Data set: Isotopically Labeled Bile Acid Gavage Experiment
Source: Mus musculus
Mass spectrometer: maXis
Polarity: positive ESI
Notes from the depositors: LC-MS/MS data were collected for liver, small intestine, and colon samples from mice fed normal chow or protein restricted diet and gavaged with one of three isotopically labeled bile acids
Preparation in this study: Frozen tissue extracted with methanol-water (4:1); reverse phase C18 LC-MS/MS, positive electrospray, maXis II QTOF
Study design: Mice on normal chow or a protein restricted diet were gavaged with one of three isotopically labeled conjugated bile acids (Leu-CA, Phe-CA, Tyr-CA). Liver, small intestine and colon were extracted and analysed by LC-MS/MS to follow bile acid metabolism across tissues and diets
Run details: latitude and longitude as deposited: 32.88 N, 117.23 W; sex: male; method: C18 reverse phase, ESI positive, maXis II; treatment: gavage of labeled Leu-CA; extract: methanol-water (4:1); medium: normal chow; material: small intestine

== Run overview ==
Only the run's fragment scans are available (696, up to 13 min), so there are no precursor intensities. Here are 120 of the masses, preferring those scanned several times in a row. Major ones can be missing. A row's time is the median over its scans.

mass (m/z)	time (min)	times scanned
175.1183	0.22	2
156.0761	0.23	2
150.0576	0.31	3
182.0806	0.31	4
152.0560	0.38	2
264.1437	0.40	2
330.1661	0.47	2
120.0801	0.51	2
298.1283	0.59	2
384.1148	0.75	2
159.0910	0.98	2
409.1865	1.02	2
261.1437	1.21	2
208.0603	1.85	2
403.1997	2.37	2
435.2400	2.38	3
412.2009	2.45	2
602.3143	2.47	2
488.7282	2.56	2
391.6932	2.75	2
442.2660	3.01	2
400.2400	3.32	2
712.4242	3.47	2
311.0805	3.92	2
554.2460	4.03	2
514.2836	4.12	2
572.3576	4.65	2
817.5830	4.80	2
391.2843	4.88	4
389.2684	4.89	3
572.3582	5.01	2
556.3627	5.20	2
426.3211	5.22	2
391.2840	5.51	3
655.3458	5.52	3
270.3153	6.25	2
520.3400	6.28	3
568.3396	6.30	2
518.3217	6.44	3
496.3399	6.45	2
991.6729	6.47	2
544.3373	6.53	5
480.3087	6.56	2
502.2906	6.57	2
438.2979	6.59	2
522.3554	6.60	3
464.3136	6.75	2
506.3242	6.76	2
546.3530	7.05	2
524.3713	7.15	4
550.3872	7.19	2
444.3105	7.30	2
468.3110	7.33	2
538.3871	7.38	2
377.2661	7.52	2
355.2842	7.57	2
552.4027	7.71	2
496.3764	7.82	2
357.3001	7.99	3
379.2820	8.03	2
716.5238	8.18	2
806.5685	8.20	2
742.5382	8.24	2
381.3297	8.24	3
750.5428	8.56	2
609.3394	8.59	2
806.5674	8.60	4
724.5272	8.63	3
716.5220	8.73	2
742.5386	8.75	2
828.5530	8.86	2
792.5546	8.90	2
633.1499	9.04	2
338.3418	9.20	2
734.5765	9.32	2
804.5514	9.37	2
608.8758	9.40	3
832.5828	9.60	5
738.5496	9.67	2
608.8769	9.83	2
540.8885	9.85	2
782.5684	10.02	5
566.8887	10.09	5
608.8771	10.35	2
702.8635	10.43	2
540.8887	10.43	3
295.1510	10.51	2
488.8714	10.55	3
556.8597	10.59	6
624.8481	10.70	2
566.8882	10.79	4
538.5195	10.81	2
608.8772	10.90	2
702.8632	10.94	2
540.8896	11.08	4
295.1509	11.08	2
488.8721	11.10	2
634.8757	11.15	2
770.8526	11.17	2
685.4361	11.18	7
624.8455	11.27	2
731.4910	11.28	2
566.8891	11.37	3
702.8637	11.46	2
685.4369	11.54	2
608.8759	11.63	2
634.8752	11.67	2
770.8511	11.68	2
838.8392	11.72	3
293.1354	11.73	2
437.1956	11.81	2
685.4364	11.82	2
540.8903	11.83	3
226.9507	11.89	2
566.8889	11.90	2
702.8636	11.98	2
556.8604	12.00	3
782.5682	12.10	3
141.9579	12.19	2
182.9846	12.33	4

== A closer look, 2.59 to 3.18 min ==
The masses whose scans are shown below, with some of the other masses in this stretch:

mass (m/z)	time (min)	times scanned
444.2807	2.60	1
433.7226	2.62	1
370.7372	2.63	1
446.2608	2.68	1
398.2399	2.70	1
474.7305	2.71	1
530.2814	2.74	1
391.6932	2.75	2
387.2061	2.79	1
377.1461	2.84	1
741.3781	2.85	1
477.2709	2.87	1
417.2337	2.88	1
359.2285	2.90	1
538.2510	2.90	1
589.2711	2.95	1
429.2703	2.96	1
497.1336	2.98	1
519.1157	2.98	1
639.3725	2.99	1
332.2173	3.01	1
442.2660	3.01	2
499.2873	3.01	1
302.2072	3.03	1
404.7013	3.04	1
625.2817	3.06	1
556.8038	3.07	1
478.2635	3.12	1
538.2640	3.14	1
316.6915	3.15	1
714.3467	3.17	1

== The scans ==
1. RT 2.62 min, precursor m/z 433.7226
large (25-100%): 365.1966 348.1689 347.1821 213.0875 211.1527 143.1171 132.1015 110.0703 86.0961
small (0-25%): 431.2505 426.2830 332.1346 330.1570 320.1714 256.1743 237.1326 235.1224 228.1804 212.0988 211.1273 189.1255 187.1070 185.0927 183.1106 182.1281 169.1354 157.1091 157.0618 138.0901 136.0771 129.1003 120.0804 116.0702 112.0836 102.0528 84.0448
Fragments with one fitting formula: 143.1171 C7H15N2O+, 132.1015 C6H14NO2+, 120.0804 C8H10N+, 116.0702 C5H10NO2+, 110.0703 C5H8N3+, 86.0961 C5H12N+. Often a marker: 110.0703 (histidine immonium), 86.0961 (leucine or isoleucine immonium); isomers are possible. Formula: undetermined. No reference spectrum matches.

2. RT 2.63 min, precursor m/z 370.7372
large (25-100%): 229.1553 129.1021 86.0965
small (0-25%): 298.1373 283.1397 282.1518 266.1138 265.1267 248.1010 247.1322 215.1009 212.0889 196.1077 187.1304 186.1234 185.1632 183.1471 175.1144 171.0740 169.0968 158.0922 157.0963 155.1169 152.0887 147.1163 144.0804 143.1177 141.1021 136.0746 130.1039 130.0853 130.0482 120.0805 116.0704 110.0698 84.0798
Fragments with one fitting formula: 169.0968 C8H13N2O2+, 157.0963 C7H13N2O2+, 147.1163 C11H15+, 144.0804 C10H10N+, 143.1177 C7H15N2O+, 141.1021 C7H13N2O+, 129.1021 C6H13N2O+, 120.0805 C8H10N+, 116.0704 C5H10NO2+, 86.0965 C5H12N+, 84.0798 C5H10N+. Often a marker: 86.0965 (leucine or isoleucine immonium), 84.0798 (lysine or pipecolate immonium); isomers are possible. Formula: undetermined. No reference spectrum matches.

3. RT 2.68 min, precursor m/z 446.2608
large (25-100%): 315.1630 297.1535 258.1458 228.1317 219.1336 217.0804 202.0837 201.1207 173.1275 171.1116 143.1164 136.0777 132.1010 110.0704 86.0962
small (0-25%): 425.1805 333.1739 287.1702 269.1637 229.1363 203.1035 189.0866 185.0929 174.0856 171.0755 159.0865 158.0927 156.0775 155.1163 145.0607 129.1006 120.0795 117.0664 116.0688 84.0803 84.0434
Tentative composition C19H36N5O7+.
Peak formulas, by exact mass:
- 297.1535 C13H21N4O4+
- 287.1702 C12H23N4O4+
- 269.1637 C17H21N2O+
- 219.1336 C9H19N2O4+
- 217.0804 C8H13N2O5+
- 203.1035 C11H13N3O+•
- 189.0866 C7H13N2O4+
- 173.1275 C8H17N2O2+
- 171.1116 C8H15N2O2+
- 171.0755 C7H11N2O3+
- 159.0865 C5H11N4O2+
- 155.1163 C8H15N2O+
- 145.0607 C5H9N2O3+
- 143.1164 C7H15N2O+
- 132.1010 C6H14NO2+
- 120.0795 C8H10N+
- 110.0704 C5H8N3+
- 86.0962 C5H12N+
- 84.0803 C5H10N+
- 84.0434 C4H6NO+

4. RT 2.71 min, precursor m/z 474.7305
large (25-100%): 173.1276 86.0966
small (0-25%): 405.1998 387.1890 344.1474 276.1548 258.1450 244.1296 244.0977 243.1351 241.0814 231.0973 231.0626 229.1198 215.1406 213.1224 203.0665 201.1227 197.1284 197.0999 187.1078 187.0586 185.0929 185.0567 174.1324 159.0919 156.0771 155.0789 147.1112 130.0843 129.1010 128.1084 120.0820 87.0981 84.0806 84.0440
Fragments with one fitting formula: 173.1276 C8H17N2O2+, 86.0966 C5H12N+, 84.0806 C5H10N+, 84.0440 C4H6NO+. Often a marker: 86.0966 (leucine or isoleucine immonium); isomers are possible. Formula: undetermined. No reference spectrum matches.

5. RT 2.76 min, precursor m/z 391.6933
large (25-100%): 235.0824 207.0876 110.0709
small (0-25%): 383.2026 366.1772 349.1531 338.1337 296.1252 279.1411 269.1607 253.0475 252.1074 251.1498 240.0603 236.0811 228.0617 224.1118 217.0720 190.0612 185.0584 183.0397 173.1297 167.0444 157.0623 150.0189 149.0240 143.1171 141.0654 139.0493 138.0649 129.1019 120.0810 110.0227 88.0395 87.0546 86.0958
Fragments with one fitting formula: 143.1171 C7H15N2O+, 141.0654 C6H9N2O2+, 139.0493 C6H7N2O2+, 129.1019 C6H13N2O+, 110.0709 C5H8N3+, 110.0227 C5H4NO2+, 88.0395 C3H6NO2+, 87.0546 C3H7N2O+, 86.0958 C5H12N+. Often a marker: 110.0709 (histidine immonium), 86.0958 (leucine or isoleucine immonium); isomers are possible. Formula: undetermined. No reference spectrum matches.

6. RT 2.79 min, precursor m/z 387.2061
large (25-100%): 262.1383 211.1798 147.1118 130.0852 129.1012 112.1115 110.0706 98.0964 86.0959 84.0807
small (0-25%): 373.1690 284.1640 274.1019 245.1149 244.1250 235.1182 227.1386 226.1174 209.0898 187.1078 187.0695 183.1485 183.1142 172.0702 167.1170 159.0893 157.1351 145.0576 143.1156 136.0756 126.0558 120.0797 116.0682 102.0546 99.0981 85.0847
Fragments with one fitting formula: 172.0702 C6H10N3O3+, 167.1170 C9H15N2O+, 147.1118 C6H15N2O2+, 136.0756 C8H10NO+, 120.0797 C8H10N+, 112.1115 C7H14N+, 110.0706 C5H8N3+, 102.0546 C4H8NO2+, 98.0964 C6H12N+, 86.0959 C5H12N+, 84.0807 C5H10N+. Often a marker: 136.0756 (tyrosine immonium), 120.0797 (phenylalanine immonium), 110.0706 (histidine immonium); isomers are possible. Formula candidates: C17H31N4O4S+ 0.10. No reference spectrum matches.

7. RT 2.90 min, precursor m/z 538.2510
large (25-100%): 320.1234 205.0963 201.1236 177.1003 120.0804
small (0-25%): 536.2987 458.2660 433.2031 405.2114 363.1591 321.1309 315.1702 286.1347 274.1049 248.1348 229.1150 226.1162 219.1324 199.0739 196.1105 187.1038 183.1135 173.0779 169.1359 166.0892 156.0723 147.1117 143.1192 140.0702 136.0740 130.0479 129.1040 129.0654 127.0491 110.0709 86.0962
Tentative composition C24H36N5O9+.
Peak formulas, by exact mass:
- 321.1309 C17H21O6+
- 320.1234 C15H18N3O5+
- 315.1702 C18H23N2O3+
- 286.1347 C7H20N5O7+
- 248.1348 C8H18N5O4+
- 229.1150 C8H15N5O3+•
- 219.1324 C9H19N2O4+
- 205.0963 C11H13N2O2+
- 199.0739 C13H11O2+
- 196.1105 C14H14N+
- 177.1003 C8H11N5+•
- 147.1117 C6H15N2O2+
- 140.0702 C7H10NO2+
- 136.0740 C6H8N4+•
- 129.0654 C5H9N2O2+
- 127.0491 C5H7N2O2+
- 120.0804 C8H10N+
- 110.0709 C5H8N3+
- 86.0962 C5H12N+

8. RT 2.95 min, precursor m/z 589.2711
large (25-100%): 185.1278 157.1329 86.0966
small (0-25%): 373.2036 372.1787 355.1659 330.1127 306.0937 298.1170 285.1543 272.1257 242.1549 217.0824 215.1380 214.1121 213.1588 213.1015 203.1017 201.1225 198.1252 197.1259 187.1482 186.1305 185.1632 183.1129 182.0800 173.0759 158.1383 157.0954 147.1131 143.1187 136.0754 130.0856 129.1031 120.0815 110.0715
Fragments with one fitting formula: 157.1329 C8H17N2O+, 136.0754 C8H10NO+, 86.0966 C5H12N+. Often a marker: 86.0966 (leucine or isoleucine immonium); isomers are possible. Formula: undetermined. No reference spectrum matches.

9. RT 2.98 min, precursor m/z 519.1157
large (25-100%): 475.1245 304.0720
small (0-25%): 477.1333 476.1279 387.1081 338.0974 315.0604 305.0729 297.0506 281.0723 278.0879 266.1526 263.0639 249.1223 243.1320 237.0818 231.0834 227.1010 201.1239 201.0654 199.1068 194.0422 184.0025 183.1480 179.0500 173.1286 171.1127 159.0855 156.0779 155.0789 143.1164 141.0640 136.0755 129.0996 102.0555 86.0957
Likely formula C20H24N4O9S ([M+Na]+, ion C20H24N4NaO9S+). Likely class: Carboxylic acids and derivatives. This ion alone may not settle the call.
Peak formulas, by exact mass:
- 475.1245 C19H24N4NaO7S+ loss of CO2
- 304.0720 C12H15N3NaO3S+
- 278.0879 C14H13N3NaO2+
- 263.0639 C4H15N4O7S+
- 249.1223 C13H17N2O3+
- 243.1320 C11H19N2O4+
- 237.0818 C6H13N4O6+
- 227.1010 C10H15N2O4+
- 201.1239 C12H18NaO+
- 199.1068 C9H15N2O3+
- 194.0422 C7H9NNaO4+
- 183.1480 C10H19N2O+
- 179.0500 C8H12NaOS+
- 156.0779 C9H11NNa+
- 155.0789 C5H12N2NaO2+
- 143.1164 C7H15N2O+
- 136.0755 C8H10NO+
- 102.0555 C4H8NO2+
- 86.0957 C5H12N+

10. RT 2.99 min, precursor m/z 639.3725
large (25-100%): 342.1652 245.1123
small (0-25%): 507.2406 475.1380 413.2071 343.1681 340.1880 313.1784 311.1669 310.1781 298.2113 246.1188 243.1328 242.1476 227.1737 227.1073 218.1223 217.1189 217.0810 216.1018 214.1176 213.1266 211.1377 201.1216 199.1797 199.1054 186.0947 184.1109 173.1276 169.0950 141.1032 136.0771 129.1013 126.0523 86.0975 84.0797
Likely formula C30H50N6O9 ([M+H]+, ion C30H51N6O9+). Likely class: Polypeptides. A better scan would help confirm this.
Peak formulas, by exact mass:
- 507.2406 C24H35N4O8+
- 342.1652 C15H24N3O6+
- 313.1784 C20H25O3+
- 311.1669 C9H23N6O6+
- 310.1781 C20H24NO2+
- 298.2113 C15H28N3O3+
- 246.1188 C8H16N5O4+
- 245.1123 C10H17N2O5+
- 243.1328 C11H19N2O4+
- 227.1737 C12H23N2O2+
- 217.1189 C10H13N6+
- 217.0810 C8H13N2O5+
- 216.1018 C13H14NO2+
- 214.1176 C9H16N3O3+
- 213.1266 C15H17O+
- 201.1216 C9H17N2O3+
- 199.1797 C11H23N2O+
- 184.1109 C13H14N+
- 173.1276 C8H17N2O2+
- 129.1013 C6H13N2O+
- 84.0797 C5H10N+

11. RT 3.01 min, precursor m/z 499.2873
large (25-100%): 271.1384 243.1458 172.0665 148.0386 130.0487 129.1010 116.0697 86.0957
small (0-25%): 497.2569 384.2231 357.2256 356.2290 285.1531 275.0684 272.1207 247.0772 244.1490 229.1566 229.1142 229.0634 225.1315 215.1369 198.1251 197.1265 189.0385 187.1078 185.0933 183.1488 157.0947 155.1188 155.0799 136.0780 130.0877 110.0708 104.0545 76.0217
Tentative composition C22H39N6O7+. The call may need more than this one scan.
Peak formulas, by exact mass:
- 384.2231 C17H30N5O5+
- 272.1207 C9H16N6O4+•
- 271.1384 C11H19N4O4+
- 247.0772 C6H11N6O5+
- 229.1566 C14H19N3+•
- 229.1142 C5H17N4O6+
- 229.0634 C17H9O+
- 225.1315 C9H21O6+
- 197.1265 C8H15N5O+•
- 189.0385 C7H9O6+
- 187.1078 C8H15N2O3+
- 183.1488 C10H19N2O+
- 148.0386 C8H6NO2+
- 130.0487 C5H8NO3+
- 129.1010 C6H13N2O+
- 116.0697 C5H10NO2+
- 110.0708 C5H8N3+
- 86.0957 C5H12N+

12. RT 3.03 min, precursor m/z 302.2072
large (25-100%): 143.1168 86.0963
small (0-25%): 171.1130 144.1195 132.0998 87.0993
Likely formula C14H27N3O4 ([M+H]+, ion C14H28N3O4+).
Peak formulas, by exact mass:
- 143.1168 C7H15N2O+
- 86.0963 C5H12N+
Possible structures for C14H27N3O4 [M+H]+ (probability):
- Gly-Ile-Ile, CCC(C)C(NC(=O)C(NC(=O)CN)C(C)CC)C(=O)O (17%)
- Gly-Leu-Ile, CCC(C)C(NC(=O)C(CC(C)C)NC(=O)CN)C(=O)O (5%)
- Gly-Ile-Leu, CCC(C)C(NC(=O)CN)C(=O)NC(CC(C)C)C(=O)O (4%)
- something else (74%)

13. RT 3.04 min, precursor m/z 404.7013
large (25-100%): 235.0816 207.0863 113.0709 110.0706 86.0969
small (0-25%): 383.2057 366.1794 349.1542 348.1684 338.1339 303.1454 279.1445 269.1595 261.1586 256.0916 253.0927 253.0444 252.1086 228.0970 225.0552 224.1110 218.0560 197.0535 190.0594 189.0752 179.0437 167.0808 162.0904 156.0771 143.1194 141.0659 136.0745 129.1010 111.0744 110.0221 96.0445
Fragments with one fitting formula: 167.0808 C8H11N2O2+, 113.0709 C5H9N2O+, 110.0706 C5H8N3+, 96.0445 C5H6NO+. Often a marker: 110.0706 (histidine immonium); isomers are possible. Formula: undetermined. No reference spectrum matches.

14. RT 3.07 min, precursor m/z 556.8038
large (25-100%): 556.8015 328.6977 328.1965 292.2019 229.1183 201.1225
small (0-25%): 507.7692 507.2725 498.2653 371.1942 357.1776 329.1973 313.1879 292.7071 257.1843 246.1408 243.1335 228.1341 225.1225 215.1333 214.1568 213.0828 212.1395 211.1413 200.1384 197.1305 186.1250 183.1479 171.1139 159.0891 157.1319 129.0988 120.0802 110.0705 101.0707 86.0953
Fragments with one fitting formula: 120.0802 C8H10N+, 110.0705 C5H8N3+, 101.0707 C4H9N2O+. Formula: undetermined. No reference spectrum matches.

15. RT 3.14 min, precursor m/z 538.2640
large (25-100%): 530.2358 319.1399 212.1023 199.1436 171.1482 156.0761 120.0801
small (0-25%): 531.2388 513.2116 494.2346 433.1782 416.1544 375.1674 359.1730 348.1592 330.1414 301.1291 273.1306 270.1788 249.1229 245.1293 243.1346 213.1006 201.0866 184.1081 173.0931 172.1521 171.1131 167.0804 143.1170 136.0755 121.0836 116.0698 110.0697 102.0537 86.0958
Fragments with one fitting formula: 156.0761 C6H10N3O2+, 136.0755 C8H10NO+, 120.0801 C8H10N+, 116.0698 C5H10NO2+, 86.0958 C5H12N+. Often a marker: 120.0801 (phenylalanine immonium); isomers are possible. Formula: undetermined. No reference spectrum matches.

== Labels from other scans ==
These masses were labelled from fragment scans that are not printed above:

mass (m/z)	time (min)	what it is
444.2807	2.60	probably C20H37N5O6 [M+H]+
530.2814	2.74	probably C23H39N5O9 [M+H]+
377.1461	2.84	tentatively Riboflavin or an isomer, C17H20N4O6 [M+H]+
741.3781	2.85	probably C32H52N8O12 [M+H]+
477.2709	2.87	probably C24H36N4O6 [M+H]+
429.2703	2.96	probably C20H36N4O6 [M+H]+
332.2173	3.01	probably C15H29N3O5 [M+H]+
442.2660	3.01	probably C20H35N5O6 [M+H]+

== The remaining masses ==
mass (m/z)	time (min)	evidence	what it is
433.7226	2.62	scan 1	unassigned
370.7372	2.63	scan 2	unassigned
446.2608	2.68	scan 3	tentatively C19H36N5O7+
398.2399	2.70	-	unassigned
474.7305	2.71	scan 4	unassigned
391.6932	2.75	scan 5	unassigned
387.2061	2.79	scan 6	unassigned
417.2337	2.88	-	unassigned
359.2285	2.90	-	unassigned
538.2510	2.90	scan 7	tentatively C24H36N5O9+
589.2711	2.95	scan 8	unassigned
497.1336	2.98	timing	probably [M+H]+ of the molecule that gives 519.1157 (C20H24N4O9S)
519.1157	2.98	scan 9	probably C20H24N4O9S [M+Na]+
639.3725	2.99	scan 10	probably C30H50N6O9 [M+H]+
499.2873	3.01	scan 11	tentatively C22H39N6O7+
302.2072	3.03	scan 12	probably C14H27N3O4 [M+H]+
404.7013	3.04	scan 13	unassigned
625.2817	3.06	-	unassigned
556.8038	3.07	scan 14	unassigned
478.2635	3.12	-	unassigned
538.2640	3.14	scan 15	unassigned
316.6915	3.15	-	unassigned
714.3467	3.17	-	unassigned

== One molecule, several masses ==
- At 2.98 min, 2 masses probably come from one molecule, C20H24N4O9S: 519.1157 [M+Na]+ and 497.1336 [M+H]+.